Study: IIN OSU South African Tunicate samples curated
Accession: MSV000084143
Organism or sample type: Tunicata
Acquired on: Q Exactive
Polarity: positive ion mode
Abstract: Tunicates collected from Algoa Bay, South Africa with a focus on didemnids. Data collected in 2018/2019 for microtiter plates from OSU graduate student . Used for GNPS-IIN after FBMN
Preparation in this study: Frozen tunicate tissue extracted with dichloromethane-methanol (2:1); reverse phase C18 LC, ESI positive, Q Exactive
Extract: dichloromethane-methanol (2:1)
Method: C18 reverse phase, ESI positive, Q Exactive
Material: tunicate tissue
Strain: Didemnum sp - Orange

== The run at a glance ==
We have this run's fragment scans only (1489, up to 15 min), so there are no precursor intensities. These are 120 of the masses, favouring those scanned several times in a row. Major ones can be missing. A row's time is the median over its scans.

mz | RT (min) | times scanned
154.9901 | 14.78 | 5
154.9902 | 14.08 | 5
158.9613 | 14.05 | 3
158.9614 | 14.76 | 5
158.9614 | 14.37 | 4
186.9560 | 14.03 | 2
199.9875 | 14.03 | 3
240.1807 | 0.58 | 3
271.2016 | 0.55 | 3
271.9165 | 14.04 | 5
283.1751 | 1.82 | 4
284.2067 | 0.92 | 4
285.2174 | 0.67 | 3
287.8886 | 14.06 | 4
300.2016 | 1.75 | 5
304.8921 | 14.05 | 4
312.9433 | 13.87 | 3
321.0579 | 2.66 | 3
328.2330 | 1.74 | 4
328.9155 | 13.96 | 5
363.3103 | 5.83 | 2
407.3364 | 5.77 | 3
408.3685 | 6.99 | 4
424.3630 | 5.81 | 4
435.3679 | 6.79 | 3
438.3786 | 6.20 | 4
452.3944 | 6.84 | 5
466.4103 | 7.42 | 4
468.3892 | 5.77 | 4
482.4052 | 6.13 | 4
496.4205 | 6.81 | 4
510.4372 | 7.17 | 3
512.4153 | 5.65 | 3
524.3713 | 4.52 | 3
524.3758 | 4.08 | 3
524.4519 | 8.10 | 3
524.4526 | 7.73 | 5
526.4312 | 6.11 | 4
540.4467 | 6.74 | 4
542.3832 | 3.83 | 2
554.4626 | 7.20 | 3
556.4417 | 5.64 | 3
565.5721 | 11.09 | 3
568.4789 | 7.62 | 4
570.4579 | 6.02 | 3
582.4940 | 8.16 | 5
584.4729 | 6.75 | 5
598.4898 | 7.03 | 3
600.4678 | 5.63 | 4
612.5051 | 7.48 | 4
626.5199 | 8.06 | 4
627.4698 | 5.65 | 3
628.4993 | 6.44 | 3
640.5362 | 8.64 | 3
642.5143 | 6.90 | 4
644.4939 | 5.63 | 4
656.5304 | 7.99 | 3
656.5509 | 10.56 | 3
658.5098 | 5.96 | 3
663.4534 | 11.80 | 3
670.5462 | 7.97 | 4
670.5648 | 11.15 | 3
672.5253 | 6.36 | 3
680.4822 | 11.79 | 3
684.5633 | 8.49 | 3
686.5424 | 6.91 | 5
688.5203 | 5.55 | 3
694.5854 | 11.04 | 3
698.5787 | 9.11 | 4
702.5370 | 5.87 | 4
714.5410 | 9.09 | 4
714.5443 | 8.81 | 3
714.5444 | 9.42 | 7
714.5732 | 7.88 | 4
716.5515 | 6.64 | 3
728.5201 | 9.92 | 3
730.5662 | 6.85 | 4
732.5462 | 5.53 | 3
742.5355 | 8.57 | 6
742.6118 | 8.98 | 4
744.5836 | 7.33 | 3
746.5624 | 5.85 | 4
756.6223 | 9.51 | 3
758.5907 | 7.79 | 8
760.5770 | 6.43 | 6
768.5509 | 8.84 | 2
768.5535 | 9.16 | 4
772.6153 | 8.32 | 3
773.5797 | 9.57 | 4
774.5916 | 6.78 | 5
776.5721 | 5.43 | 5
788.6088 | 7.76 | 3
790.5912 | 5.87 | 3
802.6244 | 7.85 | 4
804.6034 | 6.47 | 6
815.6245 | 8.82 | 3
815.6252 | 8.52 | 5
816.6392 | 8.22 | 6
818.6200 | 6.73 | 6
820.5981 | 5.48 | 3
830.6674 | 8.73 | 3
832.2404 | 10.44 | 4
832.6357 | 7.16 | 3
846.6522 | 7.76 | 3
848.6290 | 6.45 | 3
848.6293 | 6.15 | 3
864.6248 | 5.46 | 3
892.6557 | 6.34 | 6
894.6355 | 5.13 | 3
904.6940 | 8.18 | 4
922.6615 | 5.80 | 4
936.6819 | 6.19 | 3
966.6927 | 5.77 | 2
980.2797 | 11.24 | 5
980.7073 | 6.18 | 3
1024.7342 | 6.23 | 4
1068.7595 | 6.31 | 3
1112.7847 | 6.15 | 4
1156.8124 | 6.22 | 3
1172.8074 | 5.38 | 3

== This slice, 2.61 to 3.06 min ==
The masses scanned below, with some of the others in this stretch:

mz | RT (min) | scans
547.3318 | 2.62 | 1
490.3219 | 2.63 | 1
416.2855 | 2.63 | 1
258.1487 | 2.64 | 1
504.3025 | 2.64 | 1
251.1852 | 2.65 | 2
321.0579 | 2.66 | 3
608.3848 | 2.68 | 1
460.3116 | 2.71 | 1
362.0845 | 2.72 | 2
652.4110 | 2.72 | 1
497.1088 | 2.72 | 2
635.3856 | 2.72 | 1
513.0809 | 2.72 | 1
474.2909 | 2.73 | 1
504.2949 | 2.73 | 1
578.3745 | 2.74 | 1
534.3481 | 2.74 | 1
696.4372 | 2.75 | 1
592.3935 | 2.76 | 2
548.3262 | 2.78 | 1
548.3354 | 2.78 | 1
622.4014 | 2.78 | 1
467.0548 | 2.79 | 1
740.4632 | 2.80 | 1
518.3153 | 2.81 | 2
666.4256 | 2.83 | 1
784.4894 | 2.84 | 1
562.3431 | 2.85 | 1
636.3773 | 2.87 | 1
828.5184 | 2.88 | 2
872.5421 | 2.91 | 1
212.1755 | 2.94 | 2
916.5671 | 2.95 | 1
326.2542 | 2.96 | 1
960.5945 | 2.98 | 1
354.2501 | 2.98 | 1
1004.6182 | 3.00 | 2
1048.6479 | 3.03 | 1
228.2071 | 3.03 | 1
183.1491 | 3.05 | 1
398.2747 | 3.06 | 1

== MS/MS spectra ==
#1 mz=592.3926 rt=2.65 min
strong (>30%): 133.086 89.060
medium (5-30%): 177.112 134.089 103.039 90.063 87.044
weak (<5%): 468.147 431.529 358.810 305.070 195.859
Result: C26H58NO13+; most likely C26H54O13 as [M+NH4]+. No structure assigned. Class: Organooxygen compounds.

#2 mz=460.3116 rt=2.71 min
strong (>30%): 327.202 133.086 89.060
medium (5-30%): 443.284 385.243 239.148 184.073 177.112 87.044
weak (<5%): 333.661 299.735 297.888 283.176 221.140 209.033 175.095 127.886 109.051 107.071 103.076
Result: C20H46NO10+; most likely C20H42O10 as [M+NH4]+. No structure assigned.
Possible structures for C20H42O10 [M+NH4]+ (probability): CC(O)COC(C)COCCOCCOCCOCCOCCOCCOCCO (in silico), p=0.09 | CC(CO)OCC(C)OCCOCCOCCOCCOCCOCCOCCO (in silico), p=0.06 | not listed, p=0.85

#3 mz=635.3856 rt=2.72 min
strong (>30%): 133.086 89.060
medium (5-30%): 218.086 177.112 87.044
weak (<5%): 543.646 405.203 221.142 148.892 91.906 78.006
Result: [M+H]+ of C28H58O15, probably HO-PEG14-OH, OCCOCCOCCOCCOCCOCCOCCOCCOCCOCCOCCOCCOCCOCCO. Class: Organooxygen compounds.
Possible structures for C28H58O15 [M+H]+ (probability): HO-PEG14-OH, OCCOCCOCCOCCOCCOCCOCCOCCOCCOCCOCCOCCOCCOCCO, p=0.82 | not listed, p=0.18

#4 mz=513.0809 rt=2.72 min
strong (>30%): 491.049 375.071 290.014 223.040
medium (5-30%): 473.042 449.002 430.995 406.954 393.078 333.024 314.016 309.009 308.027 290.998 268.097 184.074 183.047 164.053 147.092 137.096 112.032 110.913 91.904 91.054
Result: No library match. No confident formula. By mass alone: 147.092 C9H11N2+, 137.096 C9H13O+, 91.054 C7H7+.

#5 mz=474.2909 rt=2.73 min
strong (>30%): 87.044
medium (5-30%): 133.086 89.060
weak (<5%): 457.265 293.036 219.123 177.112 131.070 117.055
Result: C20H44NO11+; most likely C20H40O11 as [M+NH4]+. No structure assigned. Class: Organooxygen compounds.
Possible structures for C20H40O11 [M+NH4]+ (probability): CC(=O)OCCOCCOCCOCCOCCOCCOCCOCCOCCO (in silico), p=0.23 | not listed, p=0.77

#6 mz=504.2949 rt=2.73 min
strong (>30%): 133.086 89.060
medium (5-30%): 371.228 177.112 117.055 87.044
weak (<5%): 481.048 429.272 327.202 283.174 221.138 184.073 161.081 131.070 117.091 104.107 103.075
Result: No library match. No confident formula. By mass alone: 117.055 C5H9O3+, 89.060 C4H9O2+, 87.044 C4H7O2+. Commonly read as 89.060 (polyethylene glycol unit), though other structures fit.

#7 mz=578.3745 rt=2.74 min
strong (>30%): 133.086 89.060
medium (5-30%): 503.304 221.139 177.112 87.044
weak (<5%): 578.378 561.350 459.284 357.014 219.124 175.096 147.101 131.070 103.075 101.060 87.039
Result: C25H56NO13+; most likely C25H52O13 as [M+NH4]+. No structure assigned. Class: Organooxygen compounds.

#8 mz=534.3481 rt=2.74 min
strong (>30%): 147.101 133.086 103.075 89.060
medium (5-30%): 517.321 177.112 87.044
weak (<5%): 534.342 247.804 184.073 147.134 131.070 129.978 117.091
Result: [M+NH4]+ of C23H48O12, probably COCCOCCOCCOCCOCCOCCOCCOCCOCCOCCOCCO. Class: Organooxygen compounds.
Possible structures for C23H48O12 [M+NH4]+ (probability): COCCOCCOCCOCCOCCOCCOCCOCCOCCOCCOCCO, p=0.77 | not listed, p=0.23

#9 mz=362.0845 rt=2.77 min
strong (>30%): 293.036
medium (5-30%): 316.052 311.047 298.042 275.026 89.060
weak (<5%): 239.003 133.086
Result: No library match. Ranked ion formulas (unconfirmed): C10H21NO11P+, score 0.38. By mass alone: 89.060 C4H9O2+.

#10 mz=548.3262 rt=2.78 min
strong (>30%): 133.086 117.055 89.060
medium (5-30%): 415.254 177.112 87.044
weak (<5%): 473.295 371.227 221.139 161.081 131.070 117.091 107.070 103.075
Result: C23H50NO13+; most likely C23H46O13 as [M+NH4]+. No structure assigned. Class: Carboxylic acids and derivatives.
Possible structures for C23H46O13 [M+NH4]+ (probability): O=C(O)CCOCCOCCOCCOCCOCCOCCOCCOCCOCCOCCO, p=0.20 | COC(=O)COCCOCCOCCOCCOCCOCCOCCOCCOCCOCCO, p=0.12 | O=COCCOCCOCCOCCOCCOCCOCCOCCOCCOCCOCCO (in silico), p=0.11 | not listed, p=0.57

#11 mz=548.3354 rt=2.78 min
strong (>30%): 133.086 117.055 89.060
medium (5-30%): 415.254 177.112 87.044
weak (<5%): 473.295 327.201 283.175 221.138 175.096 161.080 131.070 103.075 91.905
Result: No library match. Ranked ion formulas (unconfirmed): C26H50N3O7S+, score 0.32; C29H46N3O7+, score 0.15. By mass alone: 117.055 C5H9O3+, 89.060 C4H9O2+, 87.044 C4H7O2+. Commonly read as 89.060 (polyethylene glycol unit), though other structures fit.

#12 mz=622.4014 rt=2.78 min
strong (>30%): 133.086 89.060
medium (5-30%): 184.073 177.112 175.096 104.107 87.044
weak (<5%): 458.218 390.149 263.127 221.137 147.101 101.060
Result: C27H60NO14+; most likely C27H56O14 as [M+NH4]+. No structure assigned.
Possible structures for C27H56O14 [M+NH4]+ (probability): COCCOCCOCCOCCOCCOCCOCCOCCOCCOCCOCCOCCOCCO, p=0.24 | OCCOCCOCCOCCOCCOCCOCCCOCCOCCOCCOCCOCCOCCO (in silico), p=0.04 | CC(COCCOCCOCCOCCOCCOCCO)OCCOCCOCCOCCOCCOCCO (in silico), p=0.03 | CC(O)COCCOCCOCCOCCOCCOCCOCCOCCOCCOCCOCCOCCO (in silico), p=0.03 | not listed, p=0.66

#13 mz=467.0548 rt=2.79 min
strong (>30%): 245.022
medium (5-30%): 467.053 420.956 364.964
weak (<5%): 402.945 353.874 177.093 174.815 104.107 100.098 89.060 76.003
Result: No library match. Ranked ion formulas (unconfirmed): C14H21N4O8P2S+, score 0.15.

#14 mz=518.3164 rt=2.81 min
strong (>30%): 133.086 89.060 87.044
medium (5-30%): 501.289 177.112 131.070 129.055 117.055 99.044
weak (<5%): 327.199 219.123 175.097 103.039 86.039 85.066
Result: C22H48NO12+; most likely C22H44O12 as [M+NH4]+. No structure assigned. Class: Carboxylic acids and derivatives.
Possible structures for C22H44O12 [M+NH4]+ (probability): CC(=O)OCCOCCOCCOCCOCCOCCOCCOCCOCCOCCO (in silico), p=0.21 | COC(=O)CCOCCOCCOCCOCCOCCOCCOCCOCCOCCO, p=0.03 | not listed, p=0.76

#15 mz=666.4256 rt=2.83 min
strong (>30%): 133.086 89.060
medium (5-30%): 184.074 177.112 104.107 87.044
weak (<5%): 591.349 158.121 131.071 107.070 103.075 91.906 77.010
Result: C29H64NO15+; most likely C29H60O15 as [M+NH4]+. No structure assigned.
Possible structures for C29H60O15 [M+NH4]+ (probability): COCCOCCOCCOCCOCCOCCOCCOCCOCCOCCOCCOCCOCCOCCO, p=0.16 | OCCOCCOCCOCCOCCOCCOCCCOCCOCCOCCOCCOCCOCCOCCO (in silico), p=0.06 | not listed, p=0.78

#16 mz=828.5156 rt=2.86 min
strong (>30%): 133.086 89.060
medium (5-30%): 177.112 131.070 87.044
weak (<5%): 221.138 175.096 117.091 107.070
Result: [M+NH4]+ of C36H74O19, probably OCCOCCOCCOCCOCCOCCOCCOCCOCCOCCOCCOCCOCCOCCOCCOCCOCCOCCO.
Possible structures for C36H74O19 [M+NH4]+ (probability): OCCOCCOCCOCCOCCOCCOCCOCCOCCOCCOCCOCCOCCOCCOCCOCCOCCOCCO, p=0.70 | not listed, p=0.30

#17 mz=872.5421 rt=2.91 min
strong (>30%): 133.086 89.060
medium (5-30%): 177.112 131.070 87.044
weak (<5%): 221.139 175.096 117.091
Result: [M+NH4]+ of C38H78O20, probably OCCOCCOCCOCCOCCOCCOCCOCCOCCOCCOCCOCCOCCOCCOCCOCCOCCOCCOCCO. Class: Organooxygen compounds.
Possible structures for C38H78O20 [M+NH4]+ (probability): OCCOCCOCCOCCOCCOCCOCCOCCOCCOCCOCCOCCOCCOCCOCCOCCOCCOCCOCCO, p=0.73 | not listed, p=0.27

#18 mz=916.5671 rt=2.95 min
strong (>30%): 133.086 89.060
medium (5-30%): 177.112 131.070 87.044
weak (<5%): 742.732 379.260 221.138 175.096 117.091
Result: [M+NH4]+ of C40H82O21, probably OCCOCCOCCOCCOCCOCCOCCOCCOCCOCCOCCOCCOCCOCCOCCOCCOCCOCCOCCOCCO. Class: Organooxygen compounds.
Possible structures for C40H82O21 [M+NH4]+ (probability): OCCOCCOCCOCCOCCOCCOCCOCCOCCOCCOCCOCCOCCOCCOCCOCCOCCOCCOCCOCCO, p=0.77 | not listed, p=0.23

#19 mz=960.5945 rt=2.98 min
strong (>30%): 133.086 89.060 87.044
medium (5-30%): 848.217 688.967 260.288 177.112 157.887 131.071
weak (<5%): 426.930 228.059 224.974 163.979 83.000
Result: [M+NH4]+ of C42H86O22, probably OCCOCCOCCOCCOCCOCCOCCOCCOCCOCCOCCOCCOCCOCCOCCOCCOCCOCCOCCOCCOCCO. Class: Organooxygen compounds.
Possible structures for C42H86O22 [M+NH4]+ (probability): OCCOCCOCCOCCOCCOCCOCCOCCOCCOCCOCCOCCOCCOCCOCCOCCOCCOCCOCCOCCOCCO, p=0.76 | not listed, p=0.24

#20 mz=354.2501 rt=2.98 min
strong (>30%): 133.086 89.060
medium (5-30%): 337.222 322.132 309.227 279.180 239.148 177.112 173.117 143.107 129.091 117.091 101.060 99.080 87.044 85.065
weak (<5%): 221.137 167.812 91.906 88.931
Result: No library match. Ranked ion formulas (unconfirmed): C16H36NO7+, score 0.22. By mass alone: 143.107 C8H15O2+, 101.060 C5H9O2+, 99.080 C6H11O+, 89.060 C4H9O2+, 87.044 C4H7O2+. Commonly read as 89.060 (polyethylene glycol unit), though other structures fit.

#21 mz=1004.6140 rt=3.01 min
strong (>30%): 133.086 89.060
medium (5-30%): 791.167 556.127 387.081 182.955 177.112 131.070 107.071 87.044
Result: [M+NH4]+ of C44H90O23, probably OCCOCCOCCOCCOCCOCCOCCOCCOCCOCCOCCOCCOCCOCCOCCOCCOCCOCCOCCOCCOCCOCCO. Class: Organooxygen compounds.
Possible structures for C44H90O23 [M+NH4]+ (probability): OCCOCCOCCOCCOCCOCCOCCOCCOCCOCCOCCOCCOCCOCCOCCOCCOCCOCCOCCOCCOCCOCCO, p=0.74 | not listed, p=0.26

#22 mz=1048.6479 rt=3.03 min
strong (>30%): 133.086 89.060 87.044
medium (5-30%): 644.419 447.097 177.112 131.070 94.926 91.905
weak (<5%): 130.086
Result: Tentatively OCCOCCOCCOCCOCCOCCOCCOCCOCCOCCOCCOCCOCCOCCOCCOCCOCCOCCOCCOCCOCCOCCOCCO (C46H94O24, [M+NH4]+).
Possible structures for C46H94O24 [M+NH4]+ (probability): OCCOCCOCCOCCOCCOCCOCCOCCOCCOCCOCCOCCOCCOCCOCCOCCOCCOCCOCCOCCOCCOCCOCCO, p=0.66 | not listed, p=0.34

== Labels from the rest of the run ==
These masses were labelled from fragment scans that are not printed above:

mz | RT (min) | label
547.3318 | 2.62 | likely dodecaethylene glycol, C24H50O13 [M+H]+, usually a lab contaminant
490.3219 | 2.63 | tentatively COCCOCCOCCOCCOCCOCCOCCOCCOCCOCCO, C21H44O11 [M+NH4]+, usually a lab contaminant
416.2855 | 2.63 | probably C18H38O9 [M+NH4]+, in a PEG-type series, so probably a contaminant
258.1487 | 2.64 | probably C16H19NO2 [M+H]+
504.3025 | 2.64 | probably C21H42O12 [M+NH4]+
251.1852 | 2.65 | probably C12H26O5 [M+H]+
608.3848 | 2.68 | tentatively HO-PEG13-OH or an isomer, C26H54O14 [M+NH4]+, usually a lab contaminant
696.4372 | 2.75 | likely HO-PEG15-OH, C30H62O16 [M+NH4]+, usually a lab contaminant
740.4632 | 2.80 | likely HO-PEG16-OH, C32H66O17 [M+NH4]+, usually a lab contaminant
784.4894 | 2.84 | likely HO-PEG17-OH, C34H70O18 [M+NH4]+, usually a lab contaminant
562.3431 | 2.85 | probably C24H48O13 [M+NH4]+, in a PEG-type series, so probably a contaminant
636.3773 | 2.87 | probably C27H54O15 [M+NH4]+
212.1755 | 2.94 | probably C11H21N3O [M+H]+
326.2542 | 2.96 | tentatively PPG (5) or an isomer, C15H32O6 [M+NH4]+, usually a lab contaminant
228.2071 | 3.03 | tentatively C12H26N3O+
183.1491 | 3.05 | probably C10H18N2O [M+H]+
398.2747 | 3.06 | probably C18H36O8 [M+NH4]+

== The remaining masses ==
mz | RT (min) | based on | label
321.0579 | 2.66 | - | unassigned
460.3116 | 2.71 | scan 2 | probably C20H42O10 [M+NH4]+, in a PEG-type series, so probably a contaminant
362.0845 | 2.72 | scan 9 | unassigned
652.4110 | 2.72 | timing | probably [M+NH4]+ of the molecule that gives 635.3856 (likely HO-PEG14-OH), usually a lab contaminant
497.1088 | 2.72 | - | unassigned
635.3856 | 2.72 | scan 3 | likely HO-PEG14-OH, C28H58O15 [M+H]+, usually a lab contaminant
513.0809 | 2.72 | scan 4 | unassigned
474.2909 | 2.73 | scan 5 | probably C20H40O11 [M+NH4]+, in a PEG-type series, so probably a contaminant
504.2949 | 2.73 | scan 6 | unassigned
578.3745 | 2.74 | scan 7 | probably C25H52O13 [M+NH4]+, in a PEG-type series, so probably a contaminant
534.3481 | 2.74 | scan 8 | likely COCCOCCOCCOCCOCCOCCOCCOCCOCCOCCOCCO, C23H48O12 [M+NH4]+, usually a lab contaminant
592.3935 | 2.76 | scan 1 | probably C26H54O13 [M+NH4]+
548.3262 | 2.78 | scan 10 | probably C23H46O13 [M+NH4]+
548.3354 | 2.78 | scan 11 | unassigned
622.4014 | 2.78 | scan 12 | probably C27H56O14 [M+NH4]+, in a PEG-type series, so probably a contaminant
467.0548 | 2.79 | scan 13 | unassigned
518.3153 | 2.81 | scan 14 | probably C22H44O12 [M+NH4]+, in a PEG-type series, so probably a contaminant
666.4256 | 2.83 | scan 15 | probably C29H60O15 [M+NH4]+, in a PEG-type series, so probably a contaminant
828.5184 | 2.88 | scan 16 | likely OCCOCCOCCOCCOCCOCCOCCOCCOCCOCCOCCOCCOCCOCCOCCOCCOCCOCCO, C36H74O19 [M+NH4]+, usually a lab contaminant
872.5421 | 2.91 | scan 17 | likely OCCOCCOCCOCCOCCOCCOCCOCCOCCOCCOCCOCCOCCOCCOCCOCCOCCOCCOCCO, C38H78O20 [M+NH4]+, usually a lab contaminant
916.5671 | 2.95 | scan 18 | likely OCCOCCOCCOCCOCCOCCOCCOCCOCCOCCOCCOCCOCCOCCOCCOCCOCCOCCOCCOCCO, C40H82O21 [M+NH4]+, usually a lab contaminant
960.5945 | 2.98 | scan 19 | likely OCCOCCOCCOCCOCCOCCOCCOCCOCCOCCOCCOCCOCCOCCOCCOCCOCCOCCOCCOCCOCCO, C42H86O22 [M+NH4]+, usually a lab contaminant
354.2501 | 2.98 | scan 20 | unassigned
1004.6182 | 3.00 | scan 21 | likely OCCOCCOCCOCCOCCOCCOCCOCCOCCOCCOCCOCCOCCOCCOCCOCCOCCOCCOCCOCCOCCOCCO, C44H90O23 [M+NH4]+, usually a lab contaminant
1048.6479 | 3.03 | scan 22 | tentatively OCCOCCOCCOCCOCCOCCOCCOCCOCCOCCOCCOCCOCCOCCOCCOCCOCCOCCOCCOCCOCCOCCOCCO, C46H94O24 [M+NH4]+, usually a lab contaminant

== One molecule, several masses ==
- At 2.72 min, 2 masses probably come from one molecule, likely HO-PEG14-OH (C28H58O15), usually a lab contaminant: 635.3856 [M+H]+ and 652.4110 [M+NH4]+.